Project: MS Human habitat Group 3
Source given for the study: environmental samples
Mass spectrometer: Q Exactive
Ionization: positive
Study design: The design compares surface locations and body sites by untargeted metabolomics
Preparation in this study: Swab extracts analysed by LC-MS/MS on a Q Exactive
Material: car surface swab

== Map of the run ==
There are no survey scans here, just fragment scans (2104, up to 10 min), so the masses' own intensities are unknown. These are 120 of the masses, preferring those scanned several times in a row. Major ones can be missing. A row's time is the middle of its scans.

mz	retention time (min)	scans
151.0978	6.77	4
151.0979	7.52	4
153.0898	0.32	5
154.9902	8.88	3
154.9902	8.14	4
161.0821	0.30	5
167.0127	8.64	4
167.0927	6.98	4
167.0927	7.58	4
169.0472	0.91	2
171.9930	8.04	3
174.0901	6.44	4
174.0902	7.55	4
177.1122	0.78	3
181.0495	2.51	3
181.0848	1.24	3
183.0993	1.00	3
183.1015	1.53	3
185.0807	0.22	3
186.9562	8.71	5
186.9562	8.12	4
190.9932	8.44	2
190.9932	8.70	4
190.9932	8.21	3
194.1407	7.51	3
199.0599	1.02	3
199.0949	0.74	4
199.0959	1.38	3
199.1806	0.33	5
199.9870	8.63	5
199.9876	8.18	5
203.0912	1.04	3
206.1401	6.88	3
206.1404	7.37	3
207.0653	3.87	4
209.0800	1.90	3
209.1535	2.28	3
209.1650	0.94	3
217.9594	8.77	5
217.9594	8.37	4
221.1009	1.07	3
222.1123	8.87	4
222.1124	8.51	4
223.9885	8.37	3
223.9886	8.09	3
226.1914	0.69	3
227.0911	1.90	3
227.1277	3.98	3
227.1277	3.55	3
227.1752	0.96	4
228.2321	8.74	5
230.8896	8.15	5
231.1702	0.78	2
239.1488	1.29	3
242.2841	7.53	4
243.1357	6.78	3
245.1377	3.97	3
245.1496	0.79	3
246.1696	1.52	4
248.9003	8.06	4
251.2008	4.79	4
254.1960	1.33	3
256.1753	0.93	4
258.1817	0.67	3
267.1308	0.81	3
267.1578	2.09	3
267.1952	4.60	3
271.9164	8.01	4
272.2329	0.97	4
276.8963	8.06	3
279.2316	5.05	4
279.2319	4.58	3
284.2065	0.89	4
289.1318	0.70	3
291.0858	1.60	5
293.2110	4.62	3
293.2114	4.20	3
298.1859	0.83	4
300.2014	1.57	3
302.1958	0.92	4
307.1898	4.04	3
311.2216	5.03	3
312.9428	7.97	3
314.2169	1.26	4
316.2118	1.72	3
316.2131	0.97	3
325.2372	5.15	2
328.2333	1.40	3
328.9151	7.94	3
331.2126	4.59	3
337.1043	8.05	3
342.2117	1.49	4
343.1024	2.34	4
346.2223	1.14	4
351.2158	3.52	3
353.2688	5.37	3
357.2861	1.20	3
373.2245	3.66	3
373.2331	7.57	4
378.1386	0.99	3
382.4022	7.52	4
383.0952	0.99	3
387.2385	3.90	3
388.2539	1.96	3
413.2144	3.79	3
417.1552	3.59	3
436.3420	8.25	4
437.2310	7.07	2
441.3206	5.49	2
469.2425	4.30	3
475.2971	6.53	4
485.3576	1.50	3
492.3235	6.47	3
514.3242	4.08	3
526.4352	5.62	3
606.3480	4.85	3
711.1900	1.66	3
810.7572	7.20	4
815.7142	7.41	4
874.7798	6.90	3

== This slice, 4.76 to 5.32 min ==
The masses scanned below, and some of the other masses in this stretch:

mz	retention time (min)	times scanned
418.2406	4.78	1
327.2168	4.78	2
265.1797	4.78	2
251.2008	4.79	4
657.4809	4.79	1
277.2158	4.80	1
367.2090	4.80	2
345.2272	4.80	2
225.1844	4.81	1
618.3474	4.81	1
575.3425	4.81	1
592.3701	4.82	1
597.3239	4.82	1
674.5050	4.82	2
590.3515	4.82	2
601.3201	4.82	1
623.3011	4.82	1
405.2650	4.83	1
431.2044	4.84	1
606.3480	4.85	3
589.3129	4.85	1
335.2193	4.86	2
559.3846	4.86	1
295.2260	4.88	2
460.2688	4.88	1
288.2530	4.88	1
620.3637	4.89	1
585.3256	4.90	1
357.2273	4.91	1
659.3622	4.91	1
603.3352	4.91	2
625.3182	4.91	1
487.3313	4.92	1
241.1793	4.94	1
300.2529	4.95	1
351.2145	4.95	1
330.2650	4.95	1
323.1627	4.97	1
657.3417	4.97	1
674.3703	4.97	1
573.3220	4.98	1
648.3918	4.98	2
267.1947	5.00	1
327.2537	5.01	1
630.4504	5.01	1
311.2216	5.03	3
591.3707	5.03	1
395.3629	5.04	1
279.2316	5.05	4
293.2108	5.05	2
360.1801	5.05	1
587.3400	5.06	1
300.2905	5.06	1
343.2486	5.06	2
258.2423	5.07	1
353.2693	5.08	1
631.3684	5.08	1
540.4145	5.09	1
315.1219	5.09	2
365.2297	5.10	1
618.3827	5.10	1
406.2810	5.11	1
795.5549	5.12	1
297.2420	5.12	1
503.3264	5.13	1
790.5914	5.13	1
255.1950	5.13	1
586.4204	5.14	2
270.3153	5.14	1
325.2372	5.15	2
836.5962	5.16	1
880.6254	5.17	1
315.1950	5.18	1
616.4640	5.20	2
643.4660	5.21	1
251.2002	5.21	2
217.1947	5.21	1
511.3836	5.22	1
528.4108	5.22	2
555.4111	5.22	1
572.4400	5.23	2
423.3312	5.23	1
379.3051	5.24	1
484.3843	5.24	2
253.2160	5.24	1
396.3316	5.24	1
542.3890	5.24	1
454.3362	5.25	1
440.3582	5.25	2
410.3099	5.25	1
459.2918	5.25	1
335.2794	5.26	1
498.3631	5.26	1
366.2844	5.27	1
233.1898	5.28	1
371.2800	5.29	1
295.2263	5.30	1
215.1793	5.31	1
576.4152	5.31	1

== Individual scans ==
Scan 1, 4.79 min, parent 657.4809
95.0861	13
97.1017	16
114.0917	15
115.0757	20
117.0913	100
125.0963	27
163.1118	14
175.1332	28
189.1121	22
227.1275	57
[M+H]+ of C33H68O12, probably PPG (11), CC(O)COC(C)COC(C)COC(C)COC(C)COC(C)COC(C)COC(C)COC(C)COC(C)COC(C)CO. Likely class: Organooxygen compounds. This scan alone may not settle the call.
Ranked candidates for C33H68O12 [M+H]+:
- PPG (11), CC(O)COC(C)COC(C)COC(C)COC(C)COC(C)COC(C)COC(C)COC(C)COC(C)COC(C)CO, p=0.76
- something else, p=0.24
Peak formulas, by exact mass:
- m/z 95.0861 C7H11+
- m/z 97.1017 C7H13+
- m/z 115.0757 C6H11O2+
- m/z 117.0913 C6H13O2+
- m/z 125.0963 C8H13O+
- m/z 163.1118 C11H15O+
- m/z 175.1332 C9H19O3+
- m/z 189.1121 C9H17O4+
- m/z 227.1275 C12H19O4+

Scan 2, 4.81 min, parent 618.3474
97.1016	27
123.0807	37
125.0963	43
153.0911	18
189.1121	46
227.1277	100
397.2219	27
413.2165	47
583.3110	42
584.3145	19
Ion formula probably C30H52NO12+. This ion alone may not settle the call.
Peak formulas, by exact mass:
- m/z 97.1016 C7H13+
- m/z 123.0807 C8H11O+
- m/z 125.0963 C8H13O+
- m/z 153.0911 C9H13O2+
- m/z 189.1121 C9H17O4+
- m/z 227.1277 C12H19O4+
- m/z 397.2219 C21H33O7+
- m/z 413.2165 C21H33O8+
- m/z 583.3110 C30H47O11+ loss of H2O + NH3

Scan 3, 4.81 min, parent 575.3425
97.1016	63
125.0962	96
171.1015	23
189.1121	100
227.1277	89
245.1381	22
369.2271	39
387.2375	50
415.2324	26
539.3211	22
Ion formula probably C29H51O11+.
Peak formulas, by exact mass:
- m/z 97.1016 C7H13+
- m/z 125.0962 C8H13O+
- m/z 171.1015 C9H15O3+
- m/z 189.1121 C9H17O4+
- m/z 227.1277 C12H19O4+
- m/z 245.1381 C12H21O5+
- m/z 369.2271 C20H33O6+
- m/z 387.2375 C20H35O7+
- m/z 415.2324 C21H35O8+
- m/z 539.3211 C29H47O9+ loss of 2 H2O

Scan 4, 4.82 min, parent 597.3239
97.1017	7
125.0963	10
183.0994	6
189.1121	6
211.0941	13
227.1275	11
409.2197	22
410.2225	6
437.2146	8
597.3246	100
Ion formula probably C29H50NaO11+.
Peak formulas, by exact mass:
- m/z 97.1017 C7H13+
- m/z 125.0963 C8H13O+
- m/z 183.0994 C8H16NaO3+
- m/z 189.1121 C9H17O4+
- m/z 211.0941 C9H16NaO4+
- m/z 227.1275 C12H19O4+
- m/z 409.2197 C20H34NaO7+
- m/z 437.2146 C21H34NaO8+
- m/z 597.3246 precursor

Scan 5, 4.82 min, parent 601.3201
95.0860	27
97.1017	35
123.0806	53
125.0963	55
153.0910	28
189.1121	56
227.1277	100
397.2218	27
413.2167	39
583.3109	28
Likely formula C30H48O12 ([M+H]+, ion C30H49O12+). This scan alone may not settle the call.
Peak formulas, by exact mass:
- m/z 95.0860 C7H11+
- m/z 97.1017 C7H13+
- m/z 123.0806 C8H11O+
- m/z 125.0963 C8H13O+
- m/z 153.0910 C9H13O2+
- m/z 189.1121 C9H17O4+
- m/z 227.1277 C12H19O4+
- m/z 397.2218 C21H33O7+
- m/z 413.2167 C21H33O8+
- m/z 583.3109 C30H47O11+ loss of H2O

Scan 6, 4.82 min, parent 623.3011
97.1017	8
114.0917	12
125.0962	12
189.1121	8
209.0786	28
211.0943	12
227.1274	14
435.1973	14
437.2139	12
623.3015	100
Comes out with scan 5, and the two masses fit one molecule, C30H48O12, as [M+H]+ there and [M+Na]+ here. Without that clue: Small ions: 114.0917 C6H12NO+, 97.1017 C7H13+.

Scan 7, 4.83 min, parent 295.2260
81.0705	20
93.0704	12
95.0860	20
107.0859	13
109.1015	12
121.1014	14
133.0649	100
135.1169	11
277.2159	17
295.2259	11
Composition C18H31O3+; not identified further.
Peak formulas, by exact mass:
- m/z 81.0705 C6H9+
- m/z 93.0704 C7H9+
- m/z 95.0860 C7H11+
- m/z 107.0859 C8H11+
- m/z 109.1015 C8H13+
- m/z 121.1014 C9H13+
- m/z 133.0649 C9H9O+
- m/z 135.1169 C10H15+
- m/z 277.2159 C18H29O2+ loss of H2O
- m/z 295.2259 precursor

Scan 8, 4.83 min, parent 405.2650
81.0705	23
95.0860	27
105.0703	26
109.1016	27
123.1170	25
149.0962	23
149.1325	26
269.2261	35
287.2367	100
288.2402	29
Likely formula C24H36O5 ([M+H]+, ion C24H37O5+).
Peak formulas, by exact mass:
- m/z 81.0705 C6H9+
- m/z 95.0860 C7H11+
- m/z 105.0703 C8H9+
- m/z 109.1016 C8H13+
- m/z 123.1170 C9H15+
- m/z 149.0962 C10H13O+
- m/z 149.1325 C11H17+
- m/z 269.2261 C20H29+
- m/z 287.2367 C20H31O+

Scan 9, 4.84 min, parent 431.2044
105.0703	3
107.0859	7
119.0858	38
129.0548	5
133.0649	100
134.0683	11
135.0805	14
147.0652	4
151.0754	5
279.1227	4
Ion formula probably C24H31O7+.
Peak formulas, by exact mass:
- m/z 107.0859 C8H11+
- m/z 119.0858 C9H11+
- m/z 129.0548 C6H9O3+
- m/z 133.0649 C9H9O+
- m/z 135.0805 C9H11O+
- m/z 151.0754 C9H11O2+
- m/z 279.1227 C15H19O5+

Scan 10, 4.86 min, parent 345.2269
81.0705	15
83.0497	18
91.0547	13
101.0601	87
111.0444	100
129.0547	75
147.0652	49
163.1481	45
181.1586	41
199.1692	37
Likely formula C18H32O6 ([M+H]+, ion C18H33O6+).
Ranked candidates for C18H32O6 [M+H]+:
- O=C(O)CCCCCCCCCCCOC(=O)CCCCC(=O)O (in silico), p=0.12
- something else, p=0.88
Peak formulas, by exact mass:
- m/z 81.0705 C6H9+
- m/z 83.0497 C5H7O+
- m/z 91.0547 C7H7+
- m/z 101.0601 C5H9O2+
- m/z 111.0444 C6H7O2+
- m/z 129.0547 C6H9O3+
- m/z 147.0652 C6H11O4+
- m/z 163.1481 C12H19+
- m/z 181.1586 C12H21O+
- m/z 199.1692 C12H23O2+

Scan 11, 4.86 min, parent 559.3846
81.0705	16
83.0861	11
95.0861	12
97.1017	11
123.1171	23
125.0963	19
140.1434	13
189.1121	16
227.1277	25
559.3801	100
Small ions: 140.1434 C9H18N+, 125.0963 C8H13O+, 123.1171 C9H15+, 97.1017 C7H13+, 95.0861 C7H11+, 83.0861 C6H11+, 81.0705 C6H9+.

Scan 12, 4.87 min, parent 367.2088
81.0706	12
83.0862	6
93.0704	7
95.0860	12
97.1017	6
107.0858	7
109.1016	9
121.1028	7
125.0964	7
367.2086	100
Comes out with scan 10, and the two masses fit one molecule, C18H32O6, as [M+H]+ there and [M+Na]+ here. The ion is then C18H32NaO6+.
Peak formulas, by exact mass:
- m/z 81.0706 C6H9+
- m/z 83.0862 C6H11+
- m/z 93.0704 C7H9+
- m/z 95.0860 C7H11+
- m/z 97.1017 C7H13+
- m/z 107.0858 C8H11+
- m/z 109.1016 C8H13+
- m/z 125.0964 C8H13O+
- m/z 367.2086 precursor

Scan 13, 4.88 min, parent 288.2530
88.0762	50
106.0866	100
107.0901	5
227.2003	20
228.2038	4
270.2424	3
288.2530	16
[M+H]+ of C16H33NO3: Lauryl diethanolamide, CCCCCCCCCCCC(=O)N(CCO)CCO, or an isomer much like it. Likely class: Fatty Acyls.
Ranked candidates for C16H33NO3 [M+H]+:
- Lauryl diethanolamide, CCCCCCCCCCCC(=O)N(CCO)CCO, p=0.16
- something else, p=0.84
Peak formulas, by exact mass:
- m/z 88.0762 C4H10NO+
- m/z 106.0866 C4H12NO2+
- m/z 227.2003 C14H27O2+ loss of C2H7NO
- m/z 288.2530 precursor

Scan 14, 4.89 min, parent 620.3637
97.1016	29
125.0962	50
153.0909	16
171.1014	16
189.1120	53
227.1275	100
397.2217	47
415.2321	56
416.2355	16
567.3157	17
Ion formula probably C30H54NO12+.
Peak formulas, by exact mass:
- m/z 97.1016 C7H13+
- m/z 125.0962 C8H13O+
- m/z 153.0909 C9H13O2+
- m/z 171.1014 C9H15O3+
- m/z 189.1120 C9H17O4+
- m/z 227.1275 C12H19O4+
- m/z 397.2217 C21H33O7+
- m/z 415.2321 C21H35O8+
- m/z 567.3157 C30H47O10+ loss of 2 H2O + NH3

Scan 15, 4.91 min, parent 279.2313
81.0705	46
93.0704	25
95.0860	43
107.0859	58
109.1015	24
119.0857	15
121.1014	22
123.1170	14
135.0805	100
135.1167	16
Composition C18H31O2+; not identified further.
Peak formulas, by exact mass:
- m/z 81.0705 C6H9+
- m/z 93.0704 C7H9+
- m/z 95.0860 C7H11+
- m/z 107.0859 C8H11+
- m/z 109.1015 C8H13+
- m/z 119.0857 C9H11+
- m/z 121.1014 C9H13+
- m/z 123.1170 C9H15+
- m/z 135.0805 C9H11O+
- m/z 135.1167 C10H15+

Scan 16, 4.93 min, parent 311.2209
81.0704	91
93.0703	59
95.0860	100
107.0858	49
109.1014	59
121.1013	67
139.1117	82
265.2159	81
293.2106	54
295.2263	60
Composition C18H31O4+; not identified further.
Peak formulas, by exact mass:
- m/z 81.0704 C6H9+
- m/z 93.0703 C7H9+
- m/z 95.0860 C7H11+
- m/z 107.0858 C8H11+
- m/z 109.1014 C8H13+
- m/z 121.1013 C9H13+
- m/z 139.1117 C9H15O+
- m/z 265.2159 C17H29O2+ loss of CH2O2
- m/z 293.2106 C18H29O3+ loss of H2O

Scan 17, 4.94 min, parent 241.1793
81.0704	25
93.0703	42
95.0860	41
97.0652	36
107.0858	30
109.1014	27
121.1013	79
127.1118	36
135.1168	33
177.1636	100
Composition C14H25O3+; not identified further.
Peak formulas, by exact mass:
- m/z 81.0704 C6H9+
- m/z 93.0703 C7H9+
- m/z 95.0860 C7H11+
- m/z 97.0652 C6H9O+
- m/z 107.0858 C8H11+
- m/z 109.1014 C8H13+
- m/z 121.1013 C9H13+
- m/z 127.1118 C8H15O+
- m/z 135.1168 C10H15+
- m/z 177.1636 C13H21+ loss of CH2O2 + H2O

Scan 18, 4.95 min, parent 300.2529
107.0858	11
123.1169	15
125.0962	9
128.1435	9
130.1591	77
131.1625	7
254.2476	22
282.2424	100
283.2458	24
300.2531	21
Likely formula C17H33NO3 ([M+H]+, ion C17H34NO3+). Likely class: Fatty Acyls.
Ranked candidates for C17H33NO3 [M+H]+:
- 9-(octylamino)-9-oxononanoic acid, CCCCCCCCNC(=O)CCCCCCCC(=O)O, p=0.30
- CCCCN(CCCC)C(=O)CCCCCCCC(=O)O (in silico), p=0.09
- something else, p=0.61
Peak formulas, by exact mass:
- m/z 107.0858 C8H11+
- m/z 123.1169 C9H15+
- m/z 125.0962 C8H13O+
- m/z 128.1435 C8H18N+
- m/z 130.1591 C8H20N+
- m/z 254.2476 C16H32NO+ loss of CH2O2
- m/z 282.2424 C17H32NO2+ loss of H2O
- m/z 300.2531 precursor

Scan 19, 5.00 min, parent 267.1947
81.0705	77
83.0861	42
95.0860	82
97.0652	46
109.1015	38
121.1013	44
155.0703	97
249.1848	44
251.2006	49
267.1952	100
Composition C16H27O3+; not identified further.
Peak formulas, by exact mass:
- m/z 81.0705 C6H9+
- m/z 83.0861 C6H11+
- m/z 95.0860 C7H11+
- m/z 97.0652 C6H9O+
- m/z 109.1015 C8H13+
- m/z 121.1013 C9H13+
- m/z 155.0703 C8H11O3+
- m/z 249.1848 C16H25O2+ loss of H2O
- m/z 267.1952 precursor

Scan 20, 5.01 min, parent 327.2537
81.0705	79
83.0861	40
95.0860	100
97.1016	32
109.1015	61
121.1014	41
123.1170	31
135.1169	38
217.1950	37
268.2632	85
Composition C19H35O4+; not identified further.
Peak formulas, by exact mass:
- m/z 81.0705 C6H9+
- m/z 83.0861 C6H11+
- m/z 95.0860 C7H11+
- m/z 97.1016 C7H13+
- m/z 109.1015 C8H13+
- m/z 121.1014 C9H13+
- m/z 123.1170 C9H15+
- m/z 135.1169 C10H15+
- m/z 217.1950 C16H25+

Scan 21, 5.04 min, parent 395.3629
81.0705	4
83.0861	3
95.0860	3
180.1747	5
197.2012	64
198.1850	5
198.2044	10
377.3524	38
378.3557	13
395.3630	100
Composition C24H47N2O2+; not identified further.
Peak formulas, by exact mass:
- m/z 81.0705 C6H9+
- m/z 83.0861 C6H11+
- m/z 95.0860 C7H11+
- m/z 180.1747 C12H22N+
- m/z 197.2012 C12H25N2+
- m/z 198.1850 C12H24NO+
- m/z 377.3524 C24H45N2O+ loss of H2O
- m/z 395.3630 precursor

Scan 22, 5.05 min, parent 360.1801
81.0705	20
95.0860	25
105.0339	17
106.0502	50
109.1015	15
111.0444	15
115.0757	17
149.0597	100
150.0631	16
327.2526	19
Composition C20H26NO5+; not identified further.
Peak formulas, by exact mass:
- m/z 81.0705 C6H9+
- m/z 95.0860 C7H11+
- m/z 105.0339 C7H5O+
- m/z 109.1015 C8H13+
- m/z 111.0444 C6H7O2+
- m/z 115.0757 C6H11O2+
- m/z 149.0597 C9H9O2+

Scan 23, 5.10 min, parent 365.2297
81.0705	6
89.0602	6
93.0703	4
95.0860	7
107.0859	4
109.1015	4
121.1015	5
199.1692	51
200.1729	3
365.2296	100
Composition C19H34NaO5+; not identified further. This ion alone may not settle the call.
Peak formulas, by exact mass:
- m/z 81.0705 C6H9+
- m/z 93.0703 C7H9+
- m/z 95.0860 C7H11+
- m/z 107.0859 C8H11+
- m/z 109.1015 C8H13+
- m/z 121.1015 C9H13+
- m/z 199.1692 C12H23O2+
- m/z 365.2296 precursor

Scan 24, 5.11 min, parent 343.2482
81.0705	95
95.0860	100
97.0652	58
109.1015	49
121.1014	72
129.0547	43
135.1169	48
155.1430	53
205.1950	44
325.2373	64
Likely formula C19H34O5 ([M+H]+, ion C19H35O5+).
Peak formulas, by exact mass:
- m/z 81.0705 C6H9+
- m/z 95.0860 C7H11+
- m/z 97.0652 C6H9O+
- m/z 109.1015 C8H13+
- m/z 121.1014 C9H13+
- m/z 129.0547 C6H9O3+
- m/z 135.1169 C10H15+
- m/z 155.1430 C10H19O+
- m/z 205.1950 C15H25+
- m/z 325.2373 C19H33O4+ loss of H2O

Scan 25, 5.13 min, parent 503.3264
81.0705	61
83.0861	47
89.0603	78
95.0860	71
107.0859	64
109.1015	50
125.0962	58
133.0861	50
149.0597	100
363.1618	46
Small ions: 125.0962 C8H13O+, 109.1015 C8H13+, 107.0859 C8H11+, 95.0860 C7H11+, 89.0603 C4H9O2+, 83.0861 C6H11+, 81.0705 C6H9+. Often a marker: 89.0603 (polyethylene glycol unit); isomers are possible.

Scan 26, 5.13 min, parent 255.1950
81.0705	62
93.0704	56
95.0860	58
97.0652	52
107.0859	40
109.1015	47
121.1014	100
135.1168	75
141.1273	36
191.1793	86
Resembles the [M+H-H2O]+ spectrum of Brassylic acid (O=C(O)CCCCCCCCCCCC(=O)O, m/z 227.1642); the precursor differs by +C2H4. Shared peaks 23, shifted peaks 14. Ion formula C15H27O3+. Reads as C2H4 more (chain two carbons longer, or two methyls). Treat the relationship as a lead only.
Peak formulas, by exact mass:
- m/z 81.0705 C6H9+
- m/z 93.0704 C7H9+
- m/z 95.0860 C7H11+
- m/z 97.0652 C6H9O+
- m/z 107.0859 C8H11+
- m/z 109.1015 C8H13+
- m/z 121.1014 C9H13+
- m/z 135.1168 C10H15+
- m/z 191.1793 C14H23+ loss of CH2O2 + H2O

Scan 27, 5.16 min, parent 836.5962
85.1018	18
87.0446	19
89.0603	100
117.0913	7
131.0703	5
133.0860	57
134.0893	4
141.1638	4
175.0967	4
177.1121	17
Likely formula C40H82O16 ([M+NH4]+, ion C40H86NO16+). Likely class: Organooxygen compounds.
Ranked candidates for C40H82O16 [M+NH4]+:
- CCCCCCCCCCOCCOCCOCCOCCOCCOCCOCCOCCOCCOCCOCCOCCOCCOCCOCCO, p=0.43
- something else, p=0.57
Peak formulas, by exact mass:
- m/z 85.1018 C6H13+
- m/z 87.0446 C4H7O2+
- m/z 89.0603 C4H9O2+
- m/z 117.0913 C6H13O2+
- m/z 131.0703 C6H11O3+
- m/z 141.1638 C10H21+
- m/z 177.1121 C8H17O4+

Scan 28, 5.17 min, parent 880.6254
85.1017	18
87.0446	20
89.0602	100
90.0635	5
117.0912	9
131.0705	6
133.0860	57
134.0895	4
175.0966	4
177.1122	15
Likely formula C42H86O17 ([M+NH4]+, ion C42H90NO17+). Likely class: Organooxygen compounds.
Peak formulas, by exact mass:
- m/z 85.1017 C6H13+
- m/z 87.0446 C4H7O2+
- m/z 89.0602 C4H9O2+
- m/z 117.0912 C6H13O2+
- m/z 131.0705 C6H11O3+
- m/z 177.1122 C8H17O4+

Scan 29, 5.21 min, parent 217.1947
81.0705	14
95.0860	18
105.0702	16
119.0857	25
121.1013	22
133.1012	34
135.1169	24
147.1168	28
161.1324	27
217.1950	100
Composition C16H25+; not identified further.
Peak formulas, by exact mass:
- m/z 81.0705 C6H9+
- m/z 95.0860 C7H11+
- m/z 105.0702 C8H9+
- m/z 119.0857 C9H11+ loss of C7H14
- m/z 121.1013 C9H13+ loss of C7H12
- m/z 135.1169 C10H15+ loss of C6H10
- m/z 147.1168 C11H15+ loss of C5H10
- m/z 161.1324 C12H17+ loss of C4H8
- m/z 217.1950 precursor

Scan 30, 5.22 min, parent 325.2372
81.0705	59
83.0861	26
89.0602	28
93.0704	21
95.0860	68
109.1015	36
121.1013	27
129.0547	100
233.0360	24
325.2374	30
Composition C19H33O4+; not identified further.
Peak formulas, by exact mass:
- m/z 81.0705 C6H9+
- m/z 83.0861 C6H11+
- m/z 93.0704 C7H9+
- m/z 95.0860 C7H11+
- m/z 109.1015 C8H13+
- m/z 121.1013 C9H13+
- m/z 129.0547 C6H9O3+
- m/z 325.2374 precursor

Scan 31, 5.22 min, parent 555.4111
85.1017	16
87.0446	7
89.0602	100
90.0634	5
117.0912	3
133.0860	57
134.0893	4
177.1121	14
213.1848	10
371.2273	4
Likely formula C28H58O10 ([M+H]+, ion C28H59O10+). Likely class: Organooxygen compounds.
Ranked candidates for C28H58O10 [M+H]+:
- CCCCCCCCCCOCCOCCOCCOCCOCCOCCOCCOCCOCCO, p=0.47
- CC(C)CCCCCCCOCCOCCOCCOCCOCCOCCOCCOCCOCCO, p=0.05
- CCCCCCC(CCC)OCCOCCOCCOCCOCCOCCOCCOCCOCCO, p=0.03
- something else, p=0.45
Peak formulas, by exact mass:
- m/z 85.1017 C6H13+
- m/z 87.0446 C4H7O2+
- m/z 89.0602 C4H9O2+
- m/z 177.1121 C8H17O4+
- m/z 213.1848 C13H25O2+
- m/z 371.2273 C16H35O9+

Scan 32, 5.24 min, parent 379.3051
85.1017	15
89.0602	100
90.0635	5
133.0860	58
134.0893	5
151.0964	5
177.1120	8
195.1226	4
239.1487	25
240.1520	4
Likely formula C20H42O6 ([M+H]+, ion C20H43O6+). Likely class: Organooxygen compounds.
Ranked candidates for C20H42O6 [M+H]+:
- 2-[2-[2-[2-(2-decoxyethoxy)ethoxy]ethoxy]ethoxy]ethanol, CCCCCCCCCCOCCOCCOCCOCCOCCO, p=0.43
- CCCCCCCCC(C)OCCOCCOCCOCCOCCO, p=0.17
- CCCCCCC(C)CCOCCOCCOCCOCCOCCO, p=0.04
- something else, p=0.36
Peak formulas, by exact mass:
- m/z 85.1017 C6H13+
- m/z 89.0602 C4H9O2+
- m/z 151.0964 C6H15O4+
- m/z 177.1120 C8H17O4+
- m/z 195.1226 C8H19O5+
- m/z 239.1487 C10H23O6+

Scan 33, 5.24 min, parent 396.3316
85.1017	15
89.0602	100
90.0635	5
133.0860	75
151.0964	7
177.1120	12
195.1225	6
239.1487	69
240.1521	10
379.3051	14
Appears at about the same time as scan 32, and the two masses fit one molecule, C20H42O6, as [M+H]+ there and [M+NH4]+ here. [M+NH4]+ of C20H42O6; a weak lead is 2-[2-[2-[2-(2-decoxyethoxy)ethoxy]ethoxy]ethoxy]ethanol, CCCCCCCCCCOCCOCCOCCOCCOCCO or something close to it. Likely class: Organooxygen compounds.
Peak formulas, by exact mass:
- m/z 85.1017 C6H13+
- m/z 89.0602 C4H9O2+
- m/z 151.0964 C6H15O4+
- m/z 177.1120 C8H17O4+
- m/z 195.1225 C8H19O5+
- m/z 239.1487 C10H23O6+
- m/z 379.3051 C20H43O6+ loss of NH3

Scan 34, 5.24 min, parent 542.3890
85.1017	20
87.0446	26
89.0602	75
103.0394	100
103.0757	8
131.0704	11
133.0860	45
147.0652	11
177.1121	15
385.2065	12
Likely formula C26H52O10 ([M+NH4]+, ion C26H56NO10+).
Peak formulas, by exact mass:
- m/z 85.1017 C6H13+
- m/z 87.0446 C4H7O2+
- m/z 89.0602 C4H9O2+
- m/z 103.0394 C4H7O3+
- m/z 103.0757 C5H11O2+
- m/z 131.0704 C6H11O3+
- m/z 147.0652 C6H11O4+
- m/z 177.1121 C8H17O4+
- m/z 385.2065 C16H33O10+

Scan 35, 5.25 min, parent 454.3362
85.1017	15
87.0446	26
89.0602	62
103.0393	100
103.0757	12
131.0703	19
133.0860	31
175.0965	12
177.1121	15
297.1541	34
[M+NH4]+ of C22H44O8; a weak lead is CCCCCCCCCCOCCOCCOCCOCCOCCOCC(=O)O or something close to it. Likely class: Carboxylic acids and derivatives.
Peak formulas, by exact mass:
- m/z 85.1017 C6H13+
- m/z 87.0446 C4H7O2+
- m/z 89.0602 C4H9O2+
- m/z 103.0393 C4H7O3+
- m/z 103.0757 C5H11O2+
- m/z 131.0703 C6H11O3+
- m/z 175.0965 C8H15O4+
- m/z 177.1121 C8H17O4+
- m/z 297.1541 C12H25O8+

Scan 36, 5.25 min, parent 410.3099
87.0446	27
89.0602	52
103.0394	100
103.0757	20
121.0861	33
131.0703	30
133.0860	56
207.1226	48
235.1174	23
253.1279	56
[M+NH4]+ of C20H40O7; a weak lead is 2-[2-[2-[2-(2-decoxyethoxy)ethoxy]ethoxy]ethoxy]acetic acid, CCCCCCCCCCOCCOCCOCCOCCOCC(=O)O or something close to it. Likely class: Carboxylic acids and derivatives.
Peak formulas, by exact mass:
- m/z 87.0446 C4H7O2+
- m/z 89.0602 C4H9O2+
- m/z 103.0394 C4H7O3+
- m/z 103.0757 C5H11O2+
- m/z 121.0861 C5H13O3+
- m/z 131.0703 C6H11O3+
- m/z 207.1226 C9H19O5+
- m/z 253.1279 C10H21O7+

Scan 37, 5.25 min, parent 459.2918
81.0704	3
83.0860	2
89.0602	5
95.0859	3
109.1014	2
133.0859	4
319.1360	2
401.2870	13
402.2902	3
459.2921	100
Elutes with scan 35, and together they fit one molecule, C22H44O8, as [M+NH4]+ there and [M+Na]+ here. So this ion is probably C22H44NaO8+.
Peak formulas, by exact mass:
- m/z 81.0704 C6H9+
- m/z 83.0860 C6H11+
- m/z 89.0602 C4H9O2+
- m/z 95.0859 C7H11+
- m/z 109.1014 C8H13+
- m/z 319.1360 C12H24NaO8+
- m/z 401.2870 C20H42NaO6+ loss of C2H2O2
- m/z 459.2921 precursor

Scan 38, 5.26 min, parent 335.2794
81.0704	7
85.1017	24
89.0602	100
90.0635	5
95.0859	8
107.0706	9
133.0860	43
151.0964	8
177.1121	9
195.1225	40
Likely formula C18H38O5 ([M+H]+, ion C18H39O5+). Likely class: Organooxygen compounds.
Peak formulas, by exact mass:
- m/z 81.0704 C6H9+
- m/z 85.1017 C6H13+
- m/z 95.0859 C7H11+
- m/z 107.0706 C4H11O3+
- m/z 151.0964 C6H15O4+
- m/z 195.1225 C8H19O5+

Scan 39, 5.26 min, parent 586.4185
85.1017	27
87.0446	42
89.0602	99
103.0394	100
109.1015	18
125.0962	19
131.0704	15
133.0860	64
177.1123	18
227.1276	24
[M+NH4]+ of C28H56O11; a weak lead is CCCCCCCCCCOCCOCCOCCOCCOCCOCCOCCOCCOCC(=O)O or something close to it.
Peak formulas, by exact mass:
- m/z 85.1017 C6H13+
- m/z 87.0446 C4H7O2+
- m/z 89.0602 C4H9O2+
- m/z 103.0394 C4H7O3+
- m/z 109.1015 C8H13+
- m/z 125.0962 C8H13O+
- m/z 131.0704 C6H11O3+
- m/z 177.1123 C8H17O4+
- m/z 227.1276 C12H19O4+

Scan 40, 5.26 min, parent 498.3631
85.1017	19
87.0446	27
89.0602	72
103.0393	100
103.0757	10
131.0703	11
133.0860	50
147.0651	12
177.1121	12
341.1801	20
[M+NH4]+ of C24H48O9; a weak lead is CCCCCCCCCCOCCOCCOCCOCCOCCOCCOCC(=O)O or something close to it.
Peak formulas, by exact mass:
- m/z 85.1017 C6H13+
- m/z 87.0446 C4H7O2+
- m/z 89.0602 C4H9O2+
- m/z 103.0393 C4H7O3+
- m/z 103.0757 C5H11O2+
- m/z 131.0703 C6H11O3+
- m/z 147.0651 C6H11O4+
- m/z 177.1121 C8H17O4+
- m/z 341.1801 C14H29O9+

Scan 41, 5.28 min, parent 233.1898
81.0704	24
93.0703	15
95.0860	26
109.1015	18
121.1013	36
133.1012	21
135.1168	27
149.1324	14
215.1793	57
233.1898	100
Composition C16H25O+; not identified further.
Peak formulas, by exact mass:
- m/z 81.0704 C6H9+
- m/z 93.0703 C7H9+
- m/z 95.0860 C7H11+
- m/z 109.1015 C8H13+
- m/z 121.1013 C9H13+
- m/z 135.1168 C10H15+ loss of C6H10O
- m/z 149.1324 C11H17+ loss of C5H8O
- m/z 215.1793 C16H23+ loss of H2O
- m/z 233.1898 precursor

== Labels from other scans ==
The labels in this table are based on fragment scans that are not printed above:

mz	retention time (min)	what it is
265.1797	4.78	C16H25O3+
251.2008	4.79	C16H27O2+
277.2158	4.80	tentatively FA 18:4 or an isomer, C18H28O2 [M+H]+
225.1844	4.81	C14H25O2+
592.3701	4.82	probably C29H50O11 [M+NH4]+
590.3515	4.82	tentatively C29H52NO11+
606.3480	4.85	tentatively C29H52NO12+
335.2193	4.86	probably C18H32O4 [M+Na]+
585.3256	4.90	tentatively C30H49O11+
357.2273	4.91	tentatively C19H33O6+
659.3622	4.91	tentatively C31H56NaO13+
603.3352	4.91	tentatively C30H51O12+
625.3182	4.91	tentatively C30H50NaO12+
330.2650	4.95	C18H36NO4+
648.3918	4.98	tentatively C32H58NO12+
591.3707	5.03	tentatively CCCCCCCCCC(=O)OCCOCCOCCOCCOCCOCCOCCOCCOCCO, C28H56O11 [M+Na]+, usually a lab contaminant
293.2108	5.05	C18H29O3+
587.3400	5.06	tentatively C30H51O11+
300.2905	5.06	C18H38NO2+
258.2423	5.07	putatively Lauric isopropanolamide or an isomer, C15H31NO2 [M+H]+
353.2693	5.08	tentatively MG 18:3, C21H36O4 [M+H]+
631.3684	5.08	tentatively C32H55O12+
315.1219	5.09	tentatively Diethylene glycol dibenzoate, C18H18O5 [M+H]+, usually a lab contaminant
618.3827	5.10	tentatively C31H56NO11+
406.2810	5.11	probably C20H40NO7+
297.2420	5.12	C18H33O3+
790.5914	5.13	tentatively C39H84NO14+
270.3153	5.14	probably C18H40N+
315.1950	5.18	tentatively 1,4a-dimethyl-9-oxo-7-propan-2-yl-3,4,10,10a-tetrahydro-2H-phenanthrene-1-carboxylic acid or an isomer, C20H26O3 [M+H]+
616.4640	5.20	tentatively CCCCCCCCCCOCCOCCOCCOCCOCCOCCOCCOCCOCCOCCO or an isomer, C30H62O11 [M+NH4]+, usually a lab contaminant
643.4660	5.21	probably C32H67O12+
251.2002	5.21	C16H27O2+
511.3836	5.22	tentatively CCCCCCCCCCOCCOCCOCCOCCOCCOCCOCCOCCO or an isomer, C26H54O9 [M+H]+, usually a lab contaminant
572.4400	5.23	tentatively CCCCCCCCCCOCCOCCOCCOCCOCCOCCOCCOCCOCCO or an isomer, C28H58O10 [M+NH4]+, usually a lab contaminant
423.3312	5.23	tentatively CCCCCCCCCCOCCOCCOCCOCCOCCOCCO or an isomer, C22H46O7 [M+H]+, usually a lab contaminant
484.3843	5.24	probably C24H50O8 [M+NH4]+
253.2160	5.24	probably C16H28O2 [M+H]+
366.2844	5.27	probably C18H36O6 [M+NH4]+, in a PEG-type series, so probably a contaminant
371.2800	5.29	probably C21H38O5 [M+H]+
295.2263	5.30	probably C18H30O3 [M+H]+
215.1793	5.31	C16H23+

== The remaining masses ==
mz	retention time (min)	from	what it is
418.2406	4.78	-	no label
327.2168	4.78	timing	probably [M+H-H2O]+ of the molecule that gives 345.2272 (C18H32O6)
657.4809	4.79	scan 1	likely PPG (11), C33H68O12 [M+H]+, usually a lab contaminant
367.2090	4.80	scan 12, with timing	probably [M+Na]+ of the molecule that gives 345.2272 (C18H32O6)
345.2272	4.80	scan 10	probably C18H32O6 [M+H]+
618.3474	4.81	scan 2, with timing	probably [M+NH4]+ of the molecule that gives 601.3201 (C30H48O12)
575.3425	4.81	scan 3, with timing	probably [M+H]+ of the molecule that gives 592.3701 (C29H50O11)
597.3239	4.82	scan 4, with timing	probably [M+Na]+ of the molecule that gives 592.3701 (C29H50O11)
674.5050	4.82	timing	probably [M+NH4]+ of the molecule that gives 657.4809 (likely PPG (11)), usually a lab contaminant
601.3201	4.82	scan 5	probably C30H48O12 [M+H]+
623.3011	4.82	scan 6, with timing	probably [M+Na]+ of the molecule that gives 601.3201 (C30H48O12)
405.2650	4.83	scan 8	probably C24H36O5 [M+H]+
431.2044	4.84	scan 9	tentatively C24H31O7+
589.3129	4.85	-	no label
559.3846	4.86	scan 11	no label
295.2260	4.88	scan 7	C18H31O3+
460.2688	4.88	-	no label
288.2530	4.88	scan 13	Lauryl diethanolamide or an isomer, C16H33NO3 [M+H]+, usually a lab contaminant
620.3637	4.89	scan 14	tentatively C30H54NO12+
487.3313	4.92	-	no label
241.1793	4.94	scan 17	C14H25O3+
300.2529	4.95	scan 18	probably C17H33NO3 [M+H]+
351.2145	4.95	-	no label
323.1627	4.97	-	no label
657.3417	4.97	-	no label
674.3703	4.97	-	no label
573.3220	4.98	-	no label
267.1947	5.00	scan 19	C16H27O3+
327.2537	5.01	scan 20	C19H35O4+
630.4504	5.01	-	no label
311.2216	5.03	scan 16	C18H31O4+
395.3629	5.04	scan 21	C24H47N2O2+
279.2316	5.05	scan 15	C18H31O2+
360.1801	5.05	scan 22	C20H26NO5+
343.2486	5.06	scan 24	probably C19H34O5 [M+H]+
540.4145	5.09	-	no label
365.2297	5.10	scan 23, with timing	probably [M+Na]+ of the molecule that gives 343.2486 (C19H34O5)
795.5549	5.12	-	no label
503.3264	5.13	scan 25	no label
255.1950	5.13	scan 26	C15H27O3+
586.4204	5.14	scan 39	tentatively CCCCCCCCCCOCCOCCOCCOCCOCCOCCOCCOCCOCC(=O)O or an isomer, C28H56O11 [M+NH4]+, usually a lab contaminant
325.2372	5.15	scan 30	C19H33O4+
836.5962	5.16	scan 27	probably C40H82O16 [M+NH4]+
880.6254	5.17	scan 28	probably C42H86O17 [M+NH4]+
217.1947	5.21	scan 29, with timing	probably [M+H-2H2O]+ of the molecule that gives 253.2160 (C16H28O2)
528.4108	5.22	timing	probably [M+NH4]+ of the molecule that gives 511.3836 (tentatively CCCCCCCCCCOCCOCCOCCOCCOCCOCCOCCOCCO or an isomer), usually a lab contaminant
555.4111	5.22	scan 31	probably C28H58O10 [M+H]+
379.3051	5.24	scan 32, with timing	probably [M+H]+ of the molecule that gives 396.3316 (C20H42O6), usually a lab contaminant
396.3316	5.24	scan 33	tentatively 2-[2-[2-[2-(2-decoxyethoxy)ethoxy]ethoxy]ethoxy]ethanol or an isomer, C20H42O6 [M+NH4]+, usually a lab contaminant
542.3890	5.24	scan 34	probably C26H52O10 [M+NH4]+, in a PEG-type series, so probably a contaminant
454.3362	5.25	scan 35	tentatively CCCCCCCCCCOCCOCCOCCOCCOCCOCC(=O)O or an isomer, C22H44O8 [M+NH4]+, usually a lab contaminant
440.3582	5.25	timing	probably [M+NH4]+ of the molecule that gives 423.3312 (tentatively CCCCCCCCCCOCCOCCOCCOCCOCCOCCO or an isomer), usually a lab contaminant
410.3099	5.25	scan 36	tentatively 2-[2-[2-[2-(2-decoxyethoxy)ethoxy]ethoxy]ethoxy]acetic acid or an isomer, C20H40O7 [M+NH4]+, usually a lab contaminant
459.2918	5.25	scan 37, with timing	probably [M+Na]+ of the molecule that gives 454.3362 (tentatively CCCCCCCCCCOCCOCCOCCOCCOCCOCC(=O)O or an isomer), usually a lab contaminant
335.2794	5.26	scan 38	probably C18H38O5 [M+H]+
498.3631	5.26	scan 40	tentatively CCCCCCCCCCOCCOCCOCCOCCOCCOCCOCC(=O)O or an isomer, C24H48O9 [M+NH4]+, usually a lab contaminant
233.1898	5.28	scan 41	C16H25O+
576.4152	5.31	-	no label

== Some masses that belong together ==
- At 4.79 min, 2 masses probably come from one molecule, likely PPG (11) (C33H68O12), usually a lab contaminant: 657.4809 [M+H]+ and 674.5050 [M+NH4]+.
- At 4.80 min, 3 masses probably come from one molecule, C18H32O6: 345.2272 [M+H]+, 367.2090 [M+Na]+ and 327.2168 [M+H-H2O]+.
- At 4.82 min, 3 masses probably come from one molecule, C29H50O11: 592.3701 [M+NH4]+, 575.3425 [M+H]+ and 597.3239 [M+Na]+.
- At 4.82 min, 3 masses probably come from one molecule, C30H48O12: 601.3201 [M+H]+, 623.3011 [M+Na]+ and 618.3474 [M+NH4]+.
- At 5.06 min, 2 masses probably come from one molecule, C19H34O5: 343.2486 [M+H]+ and 365.2297 [M+Na]+.
- At 5.22 min, 2 masses probably come from one molecule, tentatively CCCCCCCCCCOCCOCCOCCOCCOCCOCCOCCOCCO or an isomer (C26H54O9), usually a lab contaminant: 511.3836 [M+H]+ and 528.4108 [M+NH4]+.
- At 5.23 min, 2 masses probably come from one molecule, tentatively CCCCCCCCCCOCCOCCOCCOCCOCCOCCO or an isomer (C22H46O7), usually a lab contaminant: 423.3312 [M+H]+ and 440.3582 [M+NH4]+.
- At 5.24 min, 2 masses probably come from one molecule, C16H28O2: 253.2160 [M+H]+ and 217.1947 [M+H-2H2O]+.
- At 5.24 min, 2 masses probably come from one molecule, tentatively 2-[2-[2-[2-(2-decoxyethoxy)ethoxy]ethoxy]ethoxy]ethanol or an isomer (C20H42O6), usually a lab contaminant: 396.3316 [M+NH4]+ and 379.3051 [M+H]+.
- At 5.25 min, 2 masses probably come from one molecule, tentatively CCCCCCCCCCOCCOCCOCCOCCOCCOCC(=O)O or an isomer (C22H44O8), usually a lab contaminant: 454.3362 [M+NH4]+ and 459.2918 [M+Na]+.